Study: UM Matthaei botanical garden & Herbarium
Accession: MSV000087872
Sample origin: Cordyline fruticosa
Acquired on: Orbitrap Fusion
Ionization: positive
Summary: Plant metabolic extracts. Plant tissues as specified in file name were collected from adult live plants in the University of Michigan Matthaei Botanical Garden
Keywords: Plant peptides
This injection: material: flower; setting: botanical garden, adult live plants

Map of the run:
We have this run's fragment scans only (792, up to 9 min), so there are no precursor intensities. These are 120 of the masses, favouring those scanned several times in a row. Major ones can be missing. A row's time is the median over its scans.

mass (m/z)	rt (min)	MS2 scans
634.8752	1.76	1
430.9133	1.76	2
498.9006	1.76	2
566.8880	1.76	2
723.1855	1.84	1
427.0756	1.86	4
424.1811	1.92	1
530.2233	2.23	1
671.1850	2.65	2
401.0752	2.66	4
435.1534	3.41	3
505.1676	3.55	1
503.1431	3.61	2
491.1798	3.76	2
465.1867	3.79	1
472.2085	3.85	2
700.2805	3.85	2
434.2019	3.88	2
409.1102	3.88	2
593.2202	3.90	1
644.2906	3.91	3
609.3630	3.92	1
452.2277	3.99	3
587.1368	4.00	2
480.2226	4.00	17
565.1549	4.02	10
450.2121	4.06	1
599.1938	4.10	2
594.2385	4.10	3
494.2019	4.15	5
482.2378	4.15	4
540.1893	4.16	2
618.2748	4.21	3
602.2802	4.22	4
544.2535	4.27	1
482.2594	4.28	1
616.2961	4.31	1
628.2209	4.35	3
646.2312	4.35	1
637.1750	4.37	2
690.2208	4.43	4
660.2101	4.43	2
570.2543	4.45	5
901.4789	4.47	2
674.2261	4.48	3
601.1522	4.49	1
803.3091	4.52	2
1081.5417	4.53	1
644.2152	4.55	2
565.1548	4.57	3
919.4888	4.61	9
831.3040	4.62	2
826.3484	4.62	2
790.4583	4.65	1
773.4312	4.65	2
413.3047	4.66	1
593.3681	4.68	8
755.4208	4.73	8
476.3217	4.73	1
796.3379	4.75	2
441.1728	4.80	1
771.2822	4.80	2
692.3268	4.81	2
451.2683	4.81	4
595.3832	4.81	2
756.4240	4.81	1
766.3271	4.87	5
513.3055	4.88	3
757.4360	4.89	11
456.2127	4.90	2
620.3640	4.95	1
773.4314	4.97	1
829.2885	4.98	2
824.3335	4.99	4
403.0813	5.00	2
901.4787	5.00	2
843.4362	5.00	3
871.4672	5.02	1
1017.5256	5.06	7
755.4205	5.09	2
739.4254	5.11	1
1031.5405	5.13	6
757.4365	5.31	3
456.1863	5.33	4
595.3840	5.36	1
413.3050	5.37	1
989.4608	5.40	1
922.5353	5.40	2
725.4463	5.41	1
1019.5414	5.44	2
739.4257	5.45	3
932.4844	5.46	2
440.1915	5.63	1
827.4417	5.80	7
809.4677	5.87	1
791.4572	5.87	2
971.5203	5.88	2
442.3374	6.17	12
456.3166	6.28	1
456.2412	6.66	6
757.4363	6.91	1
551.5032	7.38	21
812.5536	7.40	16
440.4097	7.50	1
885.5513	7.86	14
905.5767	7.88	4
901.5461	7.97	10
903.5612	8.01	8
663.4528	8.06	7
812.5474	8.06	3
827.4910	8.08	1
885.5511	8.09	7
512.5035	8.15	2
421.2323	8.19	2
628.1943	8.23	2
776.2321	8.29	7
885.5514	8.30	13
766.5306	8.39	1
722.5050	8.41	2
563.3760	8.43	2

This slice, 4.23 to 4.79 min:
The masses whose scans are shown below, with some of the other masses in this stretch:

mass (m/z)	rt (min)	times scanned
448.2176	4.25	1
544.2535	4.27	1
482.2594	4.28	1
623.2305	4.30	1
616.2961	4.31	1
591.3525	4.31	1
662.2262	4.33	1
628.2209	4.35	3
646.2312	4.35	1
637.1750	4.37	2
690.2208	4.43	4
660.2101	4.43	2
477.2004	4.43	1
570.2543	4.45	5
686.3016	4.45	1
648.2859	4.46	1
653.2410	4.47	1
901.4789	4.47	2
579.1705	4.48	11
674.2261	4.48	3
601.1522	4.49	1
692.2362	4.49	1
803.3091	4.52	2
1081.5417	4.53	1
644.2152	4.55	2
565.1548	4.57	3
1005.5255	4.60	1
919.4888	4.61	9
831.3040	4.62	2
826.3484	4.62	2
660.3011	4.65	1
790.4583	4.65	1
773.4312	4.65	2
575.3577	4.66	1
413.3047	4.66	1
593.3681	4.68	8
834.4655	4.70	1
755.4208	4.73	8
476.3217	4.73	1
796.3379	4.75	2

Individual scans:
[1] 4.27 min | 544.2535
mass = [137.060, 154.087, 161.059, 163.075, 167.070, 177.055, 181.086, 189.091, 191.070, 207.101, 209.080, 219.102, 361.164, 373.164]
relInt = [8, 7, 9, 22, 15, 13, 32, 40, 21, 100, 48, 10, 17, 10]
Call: Ranked ion formulas (unconfirmed): C29H38NO9+ 0.66. If C29H38NO9+: assigned product ions: 373.164 C21H25O6+, 361.164 C20H25O6+, 219.102 C13H15O3+, 209.080 C11H13O4+, 207.101 C12H15O3+, 191.070 C11H11O3+, 189.091 C12H13O2+, 181.086 C10H13O3+, 177.055 C10H9O3+, 167.070 C9H11O3+, 163.075 C10H11O2+, 161.059 C10H9O2+, 154.087 C8H12NO2+, 137.060 C8H9O2+.

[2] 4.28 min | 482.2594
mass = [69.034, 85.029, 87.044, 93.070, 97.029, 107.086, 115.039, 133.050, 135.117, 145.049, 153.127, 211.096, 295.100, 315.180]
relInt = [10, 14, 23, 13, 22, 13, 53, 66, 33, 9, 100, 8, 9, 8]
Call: Likely formula C21H36O11 ([M+NH4]+, ion C21H40NO11+). (p = 0.96).
Possible structures for C21H36O11 [M+NH4]+ (probability):
  C=CC1(C)CCC(C(C)(C)OC2OC(COC3OCC(O)(CO)C3O)C(O)C(O)C2O)O1: 0.13
  CC1(C)C2CCC(O)(COC3OC(COC4OCC(O)(CO)C4O)C(O)C(O)C3O)C1C2: 0.04
  CC1(C)OC2(C)CCC1CC2OC1OC(COC2OCC(O)(CO)C2O)C(O)C(O)C1O: 0.04
  Linalool oxide D 3-[apiosyl-(1->6)-glucoside], C=CC1(C)CCC(OC2OC(COC3OCC(O)(CO)C3O)C(O)C(O)C2O)C(C)(C)O1: 0.04
  something else: 0.75
Peak assignments:
  315.180 C16H27O6+ (C5H13NO5 lost)
  211.096 C11H15O4+
  153.127 C10H17O+
  145.049 C6H9O4+
  135.117 C10H15+
  133.050 C5H9O4+
  115.039 C5H7O3+
  107.086 C8H11+
  97.029 C5H5O2+
  93.070 C7H9+
  87.044 C4H7O2+
  85.029 C4H5O2+
  69.034 C4H5O+

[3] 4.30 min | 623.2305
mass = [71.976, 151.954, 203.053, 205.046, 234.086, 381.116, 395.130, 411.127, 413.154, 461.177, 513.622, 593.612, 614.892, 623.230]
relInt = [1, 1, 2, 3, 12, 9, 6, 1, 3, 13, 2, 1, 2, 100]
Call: Likely formula C28H40O14 ([M+Na]+, ion C28H40NaO14+). (p = 0.96). Likely class: Lignan glycosides.
Possible structures for C28H40O14 [M+Na]+ (probability):
  COc1cc(CCCO)cc(OC)c1OC(CO)C(O)c1cc(OC)c(OC2OC(CO)C(O)C(O)C2O)c(OC)c1 (in silico): 0.16
  something else: 0.84
Peak assignments:
  623.230 precursor
  461.177 C22H30NaO9+ (C6H10O5 lost)
  395.130 C17H24NaO9+
  234.086 C11H15NaO4+•
  205.046 C9H10NaO4+
  203.053 C6H12NaO6+

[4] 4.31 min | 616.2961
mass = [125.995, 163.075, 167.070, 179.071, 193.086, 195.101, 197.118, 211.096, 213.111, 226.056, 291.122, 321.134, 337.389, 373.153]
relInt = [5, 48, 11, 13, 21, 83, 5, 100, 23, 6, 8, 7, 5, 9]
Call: Likely formula C29H42O13 ([M+NH4]+, ion C29H46NO13+). (p = 0.98).
Peak assignments:
  321.134 C17H21O6+
  291.122 C16H19O5+
  226.056 C6H12NO8+
  213.111 C11H17O4+
  211.096 C11H15O4+
  195.101 C11H15O3+
  193.086 C11H13O3+
  179.071 C10H11O3+
  167.070 C9H11O3+
  163.075 C10H11O2+

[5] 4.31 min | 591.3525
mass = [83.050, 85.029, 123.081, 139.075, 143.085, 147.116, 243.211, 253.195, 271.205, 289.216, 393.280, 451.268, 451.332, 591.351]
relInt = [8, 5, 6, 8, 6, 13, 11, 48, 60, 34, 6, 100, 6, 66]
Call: Likely formula C33H50O9 ([M+H]+, ion C33H51O9+). (p = 0.86). Likely class: Steroids and steroid derivatives.
Peak assignments:
  591.351 precursor
  451.268 C25H39O7+ (C8H12O2 lost)
  393.280 C27H37O2+ (C6H14O7 lost)
  289.216 C19H29O2+
  271.205 C19H27O+
  253.195 C19H25+
  243.211 C18H27+
  147.116 C11H15+
  143.085 C11H11+
  139.075 C8H11O2+
  123.081 C8H11O+
  85.029 C4H5O2+
  83.050 C5H7O+

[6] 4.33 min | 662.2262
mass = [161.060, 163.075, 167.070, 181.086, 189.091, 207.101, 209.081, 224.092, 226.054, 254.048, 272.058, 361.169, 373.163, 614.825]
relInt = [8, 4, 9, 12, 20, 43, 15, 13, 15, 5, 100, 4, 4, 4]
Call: Ranked ion formulas (unconfirmed): C32H40NO12S+ 0.59. If C32H40NO12S+: peaks explained: 272.058 C11H14NO5S+, 254.048 C11H12NO4S+, 226.054 C10H12NO3S+, 224.092 C11H14NO4+, 209.081 C11H13O4+, 207.101 C12H15O3+, 189.091 C12H13O2+, 181.086 C10H13O3+, 167.070 C9H11O3+, 163.075 C10H11O2+, 161.060 C10H9O2+.

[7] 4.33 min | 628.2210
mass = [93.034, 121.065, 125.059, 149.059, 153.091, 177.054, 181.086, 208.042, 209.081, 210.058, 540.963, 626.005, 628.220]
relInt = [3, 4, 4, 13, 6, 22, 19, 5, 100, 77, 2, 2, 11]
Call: Ranked ion formulas (unconfirmed): C32H38NO10S+ 0.50.

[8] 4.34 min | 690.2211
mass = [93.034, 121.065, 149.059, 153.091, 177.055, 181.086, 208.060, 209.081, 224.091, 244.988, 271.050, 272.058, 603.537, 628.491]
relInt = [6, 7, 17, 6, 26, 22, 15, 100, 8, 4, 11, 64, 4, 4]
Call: Small ions: 153.091 C9H13O2+, 121.065 C8H9O+, 93.034 C6H5O+.

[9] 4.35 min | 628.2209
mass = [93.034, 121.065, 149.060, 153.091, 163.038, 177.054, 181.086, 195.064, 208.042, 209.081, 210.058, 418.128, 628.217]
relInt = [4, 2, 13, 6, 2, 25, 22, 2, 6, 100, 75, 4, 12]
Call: Ranked ion formulas (unconfirmed): C32H38NO10S+ 0.59. If C32H38NO10S+: fragments: 210.058 C10H12NO2S+, 209.081 C11H13O4+, 208.042 C10H10NO2S+, 181.086 C10H13O3+, 177.054 C10H9O3+, 153.091 C9H13O2+, 149.060 C9H9O2+, 93.034 C6H5O+.

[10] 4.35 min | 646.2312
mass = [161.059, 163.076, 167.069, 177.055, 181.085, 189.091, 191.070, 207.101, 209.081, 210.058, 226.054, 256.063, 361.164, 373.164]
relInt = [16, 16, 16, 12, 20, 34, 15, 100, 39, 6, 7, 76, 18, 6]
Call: Ion formula probably C28H40NO16+. A better scan would help confirm this. (p = 0.55).
Peak assignments:
  373.164 C21H25O6+
  361.164 C20H25O6+
  209.081 C11H13O4+
  207.101 C12H15O3+
  191.070 C11H11O3+
  189.091 C12H13O2+
  181.085 C10H13O3+
  177.055 C10H9O3+
  167.069 C9H11O3+
  163.076 C10H11O2+
  161.059 C10H9O2+

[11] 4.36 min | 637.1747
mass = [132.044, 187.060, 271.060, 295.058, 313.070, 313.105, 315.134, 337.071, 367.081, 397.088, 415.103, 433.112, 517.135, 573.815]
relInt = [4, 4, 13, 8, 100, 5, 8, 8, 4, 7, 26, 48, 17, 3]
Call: [M+H]+ of C29H32O16; a weak lead is CC(=O)OCC1OC(OC2C(c3c(O)cc(O)c4c(=O)cc(-c5ccc(O)cc5)oc34)OC(CO)C(O)C2O)C(O)C(O)C1O or something close to it. (p = 0.52).
Possible structures for C29H32O16 [M+H]+ (probability):
  CC(=O)OCC1OC(OC2C(c3c(O)cc(O)c4c(=O)cc(-c5ccc(O)cc5)oc34)OC(CO)C(O)C2O)C(O)C(O)C1O: 0.18
  something else: 0.82
Peak assignments:
  517.135 C25H25O12+ (C4H8O4 lost)
  433.112 C21H21O10+
  415.103 C21H19O9+
  367.081 C20H15O7+
  337.071 C19H13O6+
  313.070 C17H13O6+
  271.060 C15H11O5+

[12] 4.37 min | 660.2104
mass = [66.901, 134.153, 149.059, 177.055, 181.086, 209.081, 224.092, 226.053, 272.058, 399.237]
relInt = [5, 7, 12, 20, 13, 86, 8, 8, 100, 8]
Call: Ranked ion formulas (unconfirmed): C32H38NO12S+ 0.48.

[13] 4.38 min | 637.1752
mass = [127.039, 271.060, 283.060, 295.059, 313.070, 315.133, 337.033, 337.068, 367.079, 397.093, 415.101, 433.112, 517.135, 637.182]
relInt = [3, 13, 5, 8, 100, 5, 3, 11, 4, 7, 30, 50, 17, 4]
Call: [M+H]+ of C29H32O16; a weak lead is CC(=O)OCC1OC(OC2C(c3c(O)cc(O)c4c(=O)cc(-c5ccc(O)cc5)oc34)OC(CO)C(O)C2O)C(O)C(O)C1O or something close to it. (p = 0.52).
Possible structures for C29H32O16 [M+H]+ (probability):
  CC(=O)OCC1OC(OC2C(c3c(O)cc(O)c4c(=O)cc(-c5ccc(O)cc5)oc34)OC(CO)C(O)C2O)C(O)C(O)C1O: 0.18
  something else: 0.82
Peak assignments:
  637.182 precursor
  517.135 C25H25O12+ (C4H8O4 lost)
  433.112 C21H21O10+
  415.101 C21H19O9+
  397.093 C21H17O8+
  313.070 C17H13O6+
  295.059 C17H11O5+
  283.060 C16H11O5+
  271.060 C15H11O5+

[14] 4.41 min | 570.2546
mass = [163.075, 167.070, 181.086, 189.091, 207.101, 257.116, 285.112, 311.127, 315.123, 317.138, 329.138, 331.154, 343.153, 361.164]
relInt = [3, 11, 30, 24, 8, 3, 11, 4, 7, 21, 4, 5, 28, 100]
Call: [M+NH4]+ of C27H36O12; a weak lead is COc1cc(C2Oc3c(OC)cc(CCCO)cc3C2COC2OC(CO)C(O)C(O)C2O)cc(OC)c1O or something close to it. (p = 0.52). Likely class: 2-arylbenzofuran flavonoids.
Peak assignments:
  361.164 C20H25O6+
  343.153 C20H23O5+
  331.154 C19H23O5+
  329.138 C19H21O5+
  317.138 C18H21O5+
  315.123 C18H19O5+
  285.112 C17H17O4+
  207.101 C12H15O3+
  189.091 C12H13O2+
  181.086 C10H13O3+
  167.070 C9H11O3+

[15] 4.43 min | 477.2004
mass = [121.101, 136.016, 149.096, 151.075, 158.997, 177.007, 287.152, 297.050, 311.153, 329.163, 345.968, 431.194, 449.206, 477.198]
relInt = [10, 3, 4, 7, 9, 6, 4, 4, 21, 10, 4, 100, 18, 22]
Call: Mass differences fit CO to 449.206, CH2O2 to 431.194. Small ions: 121.101 C9H13+.

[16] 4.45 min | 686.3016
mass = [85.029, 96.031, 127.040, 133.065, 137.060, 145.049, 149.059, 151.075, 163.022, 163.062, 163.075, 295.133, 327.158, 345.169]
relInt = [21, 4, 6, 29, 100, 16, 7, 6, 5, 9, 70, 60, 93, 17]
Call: Likely formula C32H44O15 ([M+NH4]+, ion C32H48NO15+). (p = 0.99). Likely class: Lignan glycosides.
Peak assignments:
  345.169 C20H25O5+
  327.158 C20H23O4+
  295.133 C19H19O3+
  163.075 C10H11O2+
  151.075 C9H11O2+
  149.059 C9H9O2+
  145.049 C6H9O4+
  137.060 C8H9O2+
  133.065 C9H9O+
  127.040 C6H7O3+
  85.029 C4H5O2+

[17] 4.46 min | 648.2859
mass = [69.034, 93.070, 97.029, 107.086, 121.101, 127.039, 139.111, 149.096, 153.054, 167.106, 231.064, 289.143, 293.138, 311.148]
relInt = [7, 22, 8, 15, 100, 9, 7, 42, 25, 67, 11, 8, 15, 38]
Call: Likely formula C29H42O15 ([M+NH4]+, ion C29H46NO15+). (p = 0.98).
Peak assignments:
  311.148 C16H23O6+
  293.138 C16H21O5+
  289.143 C17H21O4+
  231.064 C13H11O4+
  167.106 C10H15O2+
  153.054 C8H9O3+
  149.096 C10H13O+
  139.111 C9H15O+
  127.039 C6H7O3+
  121.101 C9H13+
  107.086 C8H11+
  97.029 C5H5O2+
  93.070 C7H9+
  69.034 C4H5O+

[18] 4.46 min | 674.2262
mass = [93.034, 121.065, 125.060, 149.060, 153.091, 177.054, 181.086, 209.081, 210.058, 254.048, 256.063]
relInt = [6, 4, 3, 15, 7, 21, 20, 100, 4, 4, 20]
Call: Ion formula probably C33H40NO12S+. (p = 0.71).
Peak assignments:
  256.063 C11H14NO4S+
  254.048 C11H12NO4S+
  209.081 C11H13O4+
  181.086 C10H13O3+
  177.054 C10H9O3+
  153.091 C9H13O2+
  149.060 C9H9O2+
  121.065 C8H9O+
  93.034 C6H5O+

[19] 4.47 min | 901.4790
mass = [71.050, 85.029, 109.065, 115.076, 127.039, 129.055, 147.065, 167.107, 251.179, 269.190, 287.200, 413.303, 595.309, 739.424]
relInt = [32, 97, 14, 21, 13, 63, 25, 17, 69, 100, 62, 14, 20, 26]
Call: Likely formula C45H72O18 ([M+H]+, ion C45H73O18+). (p = 0.85). Likely class: Steroids and steroid derivatives.
Peak assignments:
  739.424 C39H63O13+ (C6H10O5 lost)
  595.309 C31H47O11+
  413.303 C27H41O3+
  287.200 C19H27O2+
  269.190 C19H25O+
  251.179 C19H23+
  167.107 C10H15O2+
  147.065 C6H11O4+
  129.055 C6H9O3+
  127.039 C6H7O3+
  115.076 C6H11O2+
  109.065 C7H9O+
  85.029 C4H5O2+
  71.050 C4H7O+

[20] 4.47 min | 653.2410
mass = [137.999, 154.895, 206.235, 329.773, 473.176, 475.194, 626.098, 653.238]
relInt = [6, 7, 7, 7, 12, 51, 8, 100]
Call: Comes out with scan 17, and the two masses fit one molecule, C29H42O15, as [M+NH4]+ there and [M+Na]+ here. The ion is then C29H42NaO15+.
Peak assignments:
  653.238 precursor
  473.176 C23H30NaO9+ (C6H12O6 lost)

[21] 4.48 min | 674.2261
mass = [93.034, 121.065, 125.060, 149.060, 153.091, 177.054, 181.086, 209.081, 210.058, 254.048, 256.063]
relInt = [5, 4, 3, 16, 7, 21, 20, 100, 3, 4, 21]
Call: Ion formula probably C33H40NO12S+. (p = 0.71).
Peak assignments:
  256.063 C11H14NO4S+
  209.081 C11H13O4+
  181.086 C10H13O3+
  177.054 C10H9O3+
  153.091 C9H13O2+
  149.060 C9H9O2+
  93.034 C6H5O+

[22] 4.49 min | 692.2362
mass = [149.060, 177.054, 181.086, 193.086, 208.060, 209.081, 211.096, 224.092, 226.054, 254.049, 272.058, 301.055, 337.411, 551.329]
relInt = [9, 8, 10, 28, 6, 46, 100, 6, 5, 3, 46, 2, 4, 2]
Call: Ion formula probably C33H42NO13S+. This ion alone may not settle the call. (p = 0.61).
Peak assignments:
  272.058 C11H14NO5S+
  226.054 C10H12NO3S+
  224.092 C11H14NO4+
  211.096 C11H15O4+
  209.081 C11H13O4+
  208.060 C10H10NO4+
  193.086 C11H13O3+
  181.086 C10H13O3+
  177.054 C10H9O3+
  149.060 C9H9O2+

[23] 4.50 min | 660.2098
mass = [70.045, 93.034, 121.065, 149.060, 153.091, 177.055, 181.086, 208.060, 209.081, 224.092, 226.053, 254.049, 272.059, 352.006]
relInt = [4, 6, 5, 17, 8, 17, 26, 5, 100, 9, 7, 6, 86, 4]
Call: Small ions: 93.034 C6H5O+. Ranked ion formulas (unconfirmed): C32H38NO12S+ 0.30.

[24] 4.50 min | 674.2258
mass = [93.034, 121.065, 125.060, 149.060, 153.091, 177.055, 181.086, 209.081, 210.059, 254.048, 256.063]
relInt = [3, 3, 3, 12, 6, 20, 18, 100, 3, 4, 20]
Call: Ion formula probably C33H40NO12S+. (p = 0.71).
Peak assignments:
  256.063 C11H14NO4S+
  254.048 C11H12NO4S+
  209.081 C11H13O4+
  181.086 C10H13O3+
  177.055 C10H9O3+
  153.091 C9H13O2+
  149.060 C9H9O2+

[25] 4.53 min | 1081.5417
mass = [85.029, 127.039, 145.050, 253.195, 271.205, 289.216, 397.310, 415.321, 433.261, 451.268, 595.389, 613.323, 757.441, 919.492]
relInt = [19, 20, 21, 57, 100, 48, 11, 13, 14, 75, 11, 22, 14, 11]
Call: Likely formula C51H84O24 ([M+H]+, ion C51H85O24+). (p = 0.83). Likely class: Steroids and steroid derivatives.
Peak assignments:
  613.323 C31H49O12+
  451.268 C25H39O7+
  415.321 C27H43O3+
  397.310 C27H41O2+
  289.216 C19H29O2+
  271.205 C19H27O+
  253.195 C19H25+
  145.050 C6H9O4+
  127.039 C6H7O3+
  85.029 C4H5O2+

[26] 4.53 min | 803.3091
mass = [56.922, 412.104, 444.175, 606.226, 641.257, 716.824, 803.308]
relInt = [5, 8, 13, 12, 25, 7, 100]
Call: Likely formula C38H52O17 ([M+Na]+, ion C38H52NaO17+). A better scan would help confirm this. (p = 0.72).
Peak assignments:
  803.308 precursor
  641.257 C32H42NaO12+ (C6H10O5 lost)
  606.226 C28H39NaO13+•

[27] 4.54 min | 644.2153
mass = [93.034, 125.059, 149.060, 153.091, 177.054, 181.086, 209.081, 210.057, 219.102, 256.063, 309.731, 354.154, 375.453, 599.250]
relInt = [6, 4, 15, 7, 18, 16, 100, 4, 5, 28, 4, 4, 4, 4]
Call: Small ions: 93.034 C6H5O+. Ranked ion formulas (unconfirmed): C23H38N3O18+ 0.10.

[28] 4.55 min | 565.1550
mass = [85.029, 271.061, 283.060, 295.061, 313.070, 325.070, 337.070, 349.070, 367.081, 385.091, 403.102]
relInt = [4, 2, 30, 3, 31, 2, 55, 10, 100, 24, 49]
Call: [M+H]+ of C26H28O14; a weak lead is O=c1cc(-c2ccc(O)cc2)oc2cc(OC3OC(CO)C(O)C(O)C3O)c(C3OCC(O)C(O)C3O)c(O)c12 or something close to it. (p = 0.52). Likely class: Flavonoids.
Peak assignments:
  403.102 C20H19O9+ (C6H10O5 lost)
  385.091 C20H17O8+ (C6H12O6 lost)
  367.081 C20H15O7+ (C6H14O7 lost)
  337.070 C19H13O6+
  313.070 C17H13O6+
  283.060 C16H11O5+
  85.029 C4H5O2+

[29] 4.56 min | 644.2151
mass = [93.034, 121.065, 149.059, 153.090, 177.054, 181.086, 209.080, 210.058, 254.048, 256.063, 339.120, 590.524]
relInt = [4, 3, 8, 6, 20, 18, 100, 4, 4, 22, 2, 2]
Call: Ranked ion formulas (unconfirmed): C32H38NO11S+ 0.37.

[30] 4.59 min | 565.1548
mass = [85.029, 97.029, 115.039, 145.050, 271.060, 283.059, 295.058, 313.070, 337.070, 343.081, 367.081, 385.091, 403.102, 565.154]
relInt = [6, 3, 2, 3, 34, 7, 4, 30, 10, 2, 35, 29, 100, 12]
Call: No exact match. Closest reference: Meloside A, O=c1cc(-c2ccc(O)cc2)oc2cc(O)c(C3OC(CO)C(O)C(O)C3OC3OC(CO)C(O)C(O)C3O)c(O)c12 ([M+H]+ 595.1657), shifted by -30.0106 (-CH2O). So [M+H]+ of C26H28O14. The formula is firmer than the structure.
Peak assignments:
  565.154 precursor
  403.102 C20H19O9+ (C6H10O5 lost)
  385.091 C20H17O8+ (C6H12O6 lost)
  367.081 C20H15O7+ (C6H14O7 lost)
  337.070 C19H13O6+
  313.070 C17H13O6+
  295.058 C17H11O5+
  283.059 C16H11O5+
  271.060 C15H11O5+
  145.050 C6H9O4+
  115.039 C5H7O3+
  97.029 C5H5O2+
  85.029 C4H5O2+

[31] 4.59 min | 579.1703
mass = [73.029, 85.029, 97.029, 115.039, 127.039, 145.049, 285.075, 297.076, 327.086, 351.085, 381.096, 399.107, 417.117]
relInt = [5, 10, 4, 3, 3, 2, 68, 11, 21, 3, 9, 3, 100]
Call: Likely formula C27H30O14 ([M+H]+, ion C27H31O14+). (p = 0.99).
Peak assignments:
  417.117 C21H21O9+ (C6H10O5 lost)
  381.096 C21H17O7+ (C6H14O7 lost)
  327.086 C18H15O6+
  297.076 C17H13O5+
  285.075 C16H13O5+
  97.029 C5H5O2+
  85.029 C4H5O2+
  73.029 C3H5O2+

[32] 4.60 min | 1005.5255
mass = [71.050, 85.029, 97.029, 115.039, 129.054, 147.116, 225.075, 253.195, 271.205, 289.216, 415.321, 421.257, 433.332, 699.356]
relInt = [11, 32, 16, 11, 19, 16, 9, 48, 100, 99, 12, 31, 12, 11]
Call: Composition C49H81O21+; not identified further. (p = 0.99). Likely class: Steroids and steroid derivatives.
Peak assignments:
  699.356 C35H55O14+
  433.332 C27H45O4+
  421.257 C24H37O6+
  415.321 C27H43O3+
  289.216 C19H29O2+
  271.205 C19H27O+
  253.195 C19H25+
  225.075 C11H13O5+
  147.116 C11H15+
  129.054 C6H9O3+
  115.039 C5H7O3+
  97.029 C5H5O2+
  85.029 C4H5O2+
  71.050 C4H7O+

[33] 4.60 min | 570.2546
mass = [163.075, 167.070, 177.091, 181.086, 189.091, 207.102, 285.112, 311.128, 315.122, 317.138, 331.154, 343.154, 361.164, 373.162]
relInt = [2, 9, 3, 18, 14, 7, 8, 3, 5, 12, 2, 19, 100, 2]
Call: [M+NH4]+ of C27H36O12; a weak lead is COc1cc(C2Oc3c(OC)cc(CCCO)cc3C2COC2OC(CO)C(O)C(O)C2O)cc(OC)c1O or something close to it. (p = 0.52). Likely class: 2-arylbenzofuran flavonoids.
Peak assignments:
  361.164 C20H25O6+
  343.154 C20H23O5+
  317.138 C18H21O5+
  315.122 C18H19O5+
  285.112 C17H17O4+
  207.102 C12H15O3+
  189.091 C12H13O2+
  181.086 C10H13O3+
  167.070 C9H11O3+

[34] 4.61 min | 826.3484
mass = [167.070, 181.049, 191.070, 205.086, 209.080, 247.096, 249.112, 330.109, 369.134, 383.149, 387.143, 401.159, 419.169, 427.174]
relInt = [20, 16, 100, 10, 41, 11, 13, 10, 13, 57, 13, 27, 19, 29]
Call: Likely formula C39H52O18 ([M+NH4]+, ion C39H56NO18+). (p = 0.93).
Peak assignments:
  427.174 C24H27O7+
  419.169 C22H27O8+
  401.159 C22H25O7+
  387.143 C21H23O7+
  383.149 C22H23O6+
  369.134 C21H21O6+
  330.109 C18H18O6+•
  249.112 C14H17O4+
  247.096 C14H15O4+
  209.080 C11H13O4+
  205.086 C12H13O3+
  191.070 C11H11O3+
  181.049 C9H9O4+
  167.070 C9H11O3+

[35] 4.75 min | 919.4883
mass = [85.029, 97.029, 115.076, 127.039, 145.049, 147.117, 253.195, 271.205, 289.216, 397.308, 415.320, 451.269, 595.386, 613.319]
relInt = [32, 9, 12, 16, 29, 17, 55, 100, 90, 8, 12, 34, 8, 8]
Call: Composition C45H75O19+; not identified further. (p = 0.99). Likely class: Steroids and steroid derivatives.
Possible structures for C45H74O19 [M+H]+ (probability):
  CC(CCC1(O)OC2CC3C4CC=C5CC(OC6OC(CO)C(OC7OC(CO)C(O)C(O)C7O)C(O)C6O)CCC5(C)C4CCC3(C)C2C1C)COC1OC(CO)C(O)C(O)C1O: 0.04
  Melongoside O, CC(CCC1(O)OC2CC3C4CC=C5CC(OC6OC(CO)C(O)C(OC7OC(CO)C(O)C(O)C7O)C6O)CCC5(C)C4CCC3(C)C2C1C)COC1OC(CO)C(O)C(O)C1O: 0.04
  CC(CCC1(O)OC2CC3C4CC=C5CC(OC6OC(CO)C(O)C(O)C6OC6OC(CO)C(O)C(O)C6O)CCC5(C)C4CCC3(C)C2C1C)COC1OC(CO)C(O)C(O)C1O: 0.03
  something else: 0.89
Peak assignments:
  613.319 C31H49O12+
  595.386 C33H55O9+
  451.269 C25H39O7+
  415.320 C27H43O3+
  397.308 C27H41O2+
  289.216 C19H29O2+
  271.205 C19H27O+
  253.195 C19H25+
  147.117 C11H15+
  145.049 C6H9O4+
  127.039 C6H7O3+
  115.076 C6H11O2+
  97.029 C5H5O2+
  85.029 C4H5O2+

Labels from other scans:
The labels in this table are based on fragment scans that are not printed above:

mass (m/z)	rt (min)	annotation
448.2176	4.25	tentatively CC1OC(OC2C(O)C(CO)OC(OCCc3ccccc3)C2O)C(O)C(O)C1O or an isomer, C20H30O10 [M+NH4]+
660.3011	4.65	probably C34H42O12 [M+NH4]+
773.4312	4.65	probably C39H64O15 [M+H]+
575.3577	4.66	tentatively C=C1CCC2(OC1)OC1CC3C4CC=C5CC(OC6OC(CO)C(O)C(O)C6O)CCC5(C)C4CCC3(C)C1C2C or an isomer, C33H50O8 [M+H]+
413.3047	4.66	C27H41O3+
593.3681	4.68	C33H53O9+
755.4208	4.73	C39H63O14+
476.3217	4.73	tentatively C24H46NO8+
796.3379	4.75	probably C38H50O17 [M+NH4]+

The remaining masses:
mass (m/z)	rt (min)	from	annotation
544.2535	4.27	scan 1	unlabelled
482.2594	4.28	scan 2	probably C21H36O11 [M+NH4]+
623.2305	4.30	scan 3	probably C28H40O14 [M+Na]+
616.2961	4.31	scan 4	probably C29H42O13 [M+NH4]+
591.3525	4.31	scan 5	probably C33H50O9 [M+H]+
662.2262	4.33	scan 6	unlabelled
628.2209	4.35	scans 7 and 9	unlabelled
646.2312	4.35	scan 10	tentatively C28H40NO16+
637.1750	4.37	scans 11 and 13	tentatively CC(=O)OCC1OC(OC2C(c3c(O)cc(O)c4c(=O)cc(-c5ccc(O)cc5)oc34)OC(CO)C(O)C2O)C(O)C(O)C1O or an isomer, C29H32O16 [M+H]+
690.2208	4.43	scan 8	unlabelled
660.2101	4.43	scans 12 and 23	unlabelled
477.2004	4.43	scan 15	unlabelled
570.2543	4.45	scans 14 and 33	tentatively COc1cc(C2Oc3c(OC)cc(CCCO)cc3C2COC2OC(CO)C(O)C(O)C2O)cc(OC)c1O or an isomer, C27H36O12 [M+NH4]+
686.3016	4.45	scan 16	probably C32H44O15 [M+NH4]+
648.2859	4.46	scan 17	probably C29H42O15 [M+NH4]+
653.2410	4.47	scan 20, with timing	probably [M+Na]+ of the molecule that gives 648.2859 (C29H42O15)
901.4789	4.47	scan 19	probably C45H72O18 [M+H]+
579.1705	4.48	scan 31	probably C27H30O14 [M+H]+
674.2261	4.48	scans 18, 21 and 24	tentatively C33H40NO12S+
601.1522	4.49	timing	probably [M+Na]+ of the molecule that gives 579.1705 (C27H30O14)
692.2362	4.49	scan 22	tentatively C33H42NO13S+
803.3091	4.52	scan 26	probably C38H52O17 [M+Na]+
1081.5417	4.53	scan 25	probably C51H84O24 [M+H]+
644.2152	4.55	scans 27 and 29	unlabelled
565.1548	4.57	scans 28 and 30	tentatively O=c1cc(-c2ccc(O)cc2)oc2cc(OC3OC(CO)C(O)C(O)C3O)c(C3OCC(O)C(O)C3O)c(O)c12 or an isomer, C26H28O14 [M+H]+
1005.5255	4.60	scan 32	C49H81O21+
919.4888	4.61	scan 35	C45H75O19+
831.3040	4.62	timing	probably [M+Na]+ of the molecule that gives 826.3484 (C39H52O18)
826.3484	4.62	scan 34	probably C39H52O18 [M+NH4]+
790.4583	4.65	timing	probably [M+NH4]+ of the molecule that gives 773.4312 (C39H64O15)
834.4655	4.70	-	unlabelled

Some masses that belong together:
- At 4.46 min, 2 masses probably come from one molecule, C29H42O15: 648.2859 [M+NH4]+ and 653.2410 [M+Na]+.
- At 4.48 min, 2 masses probably come from one molecule, C27H30O14: 579.1705 [M+H]+ and 601.1522 [M+Na]+.
- At 4.62 min, 2 masses probably come from one molecule, C39H52O18: 826.3484 [M+NH4]+ and 831.3040 [M+Na]+.
- At 4.65 min, 2 masses probably come from one molecule, C39H64O15: 773.4312 [M+H]+ and 790.4583 [M+NH4]+.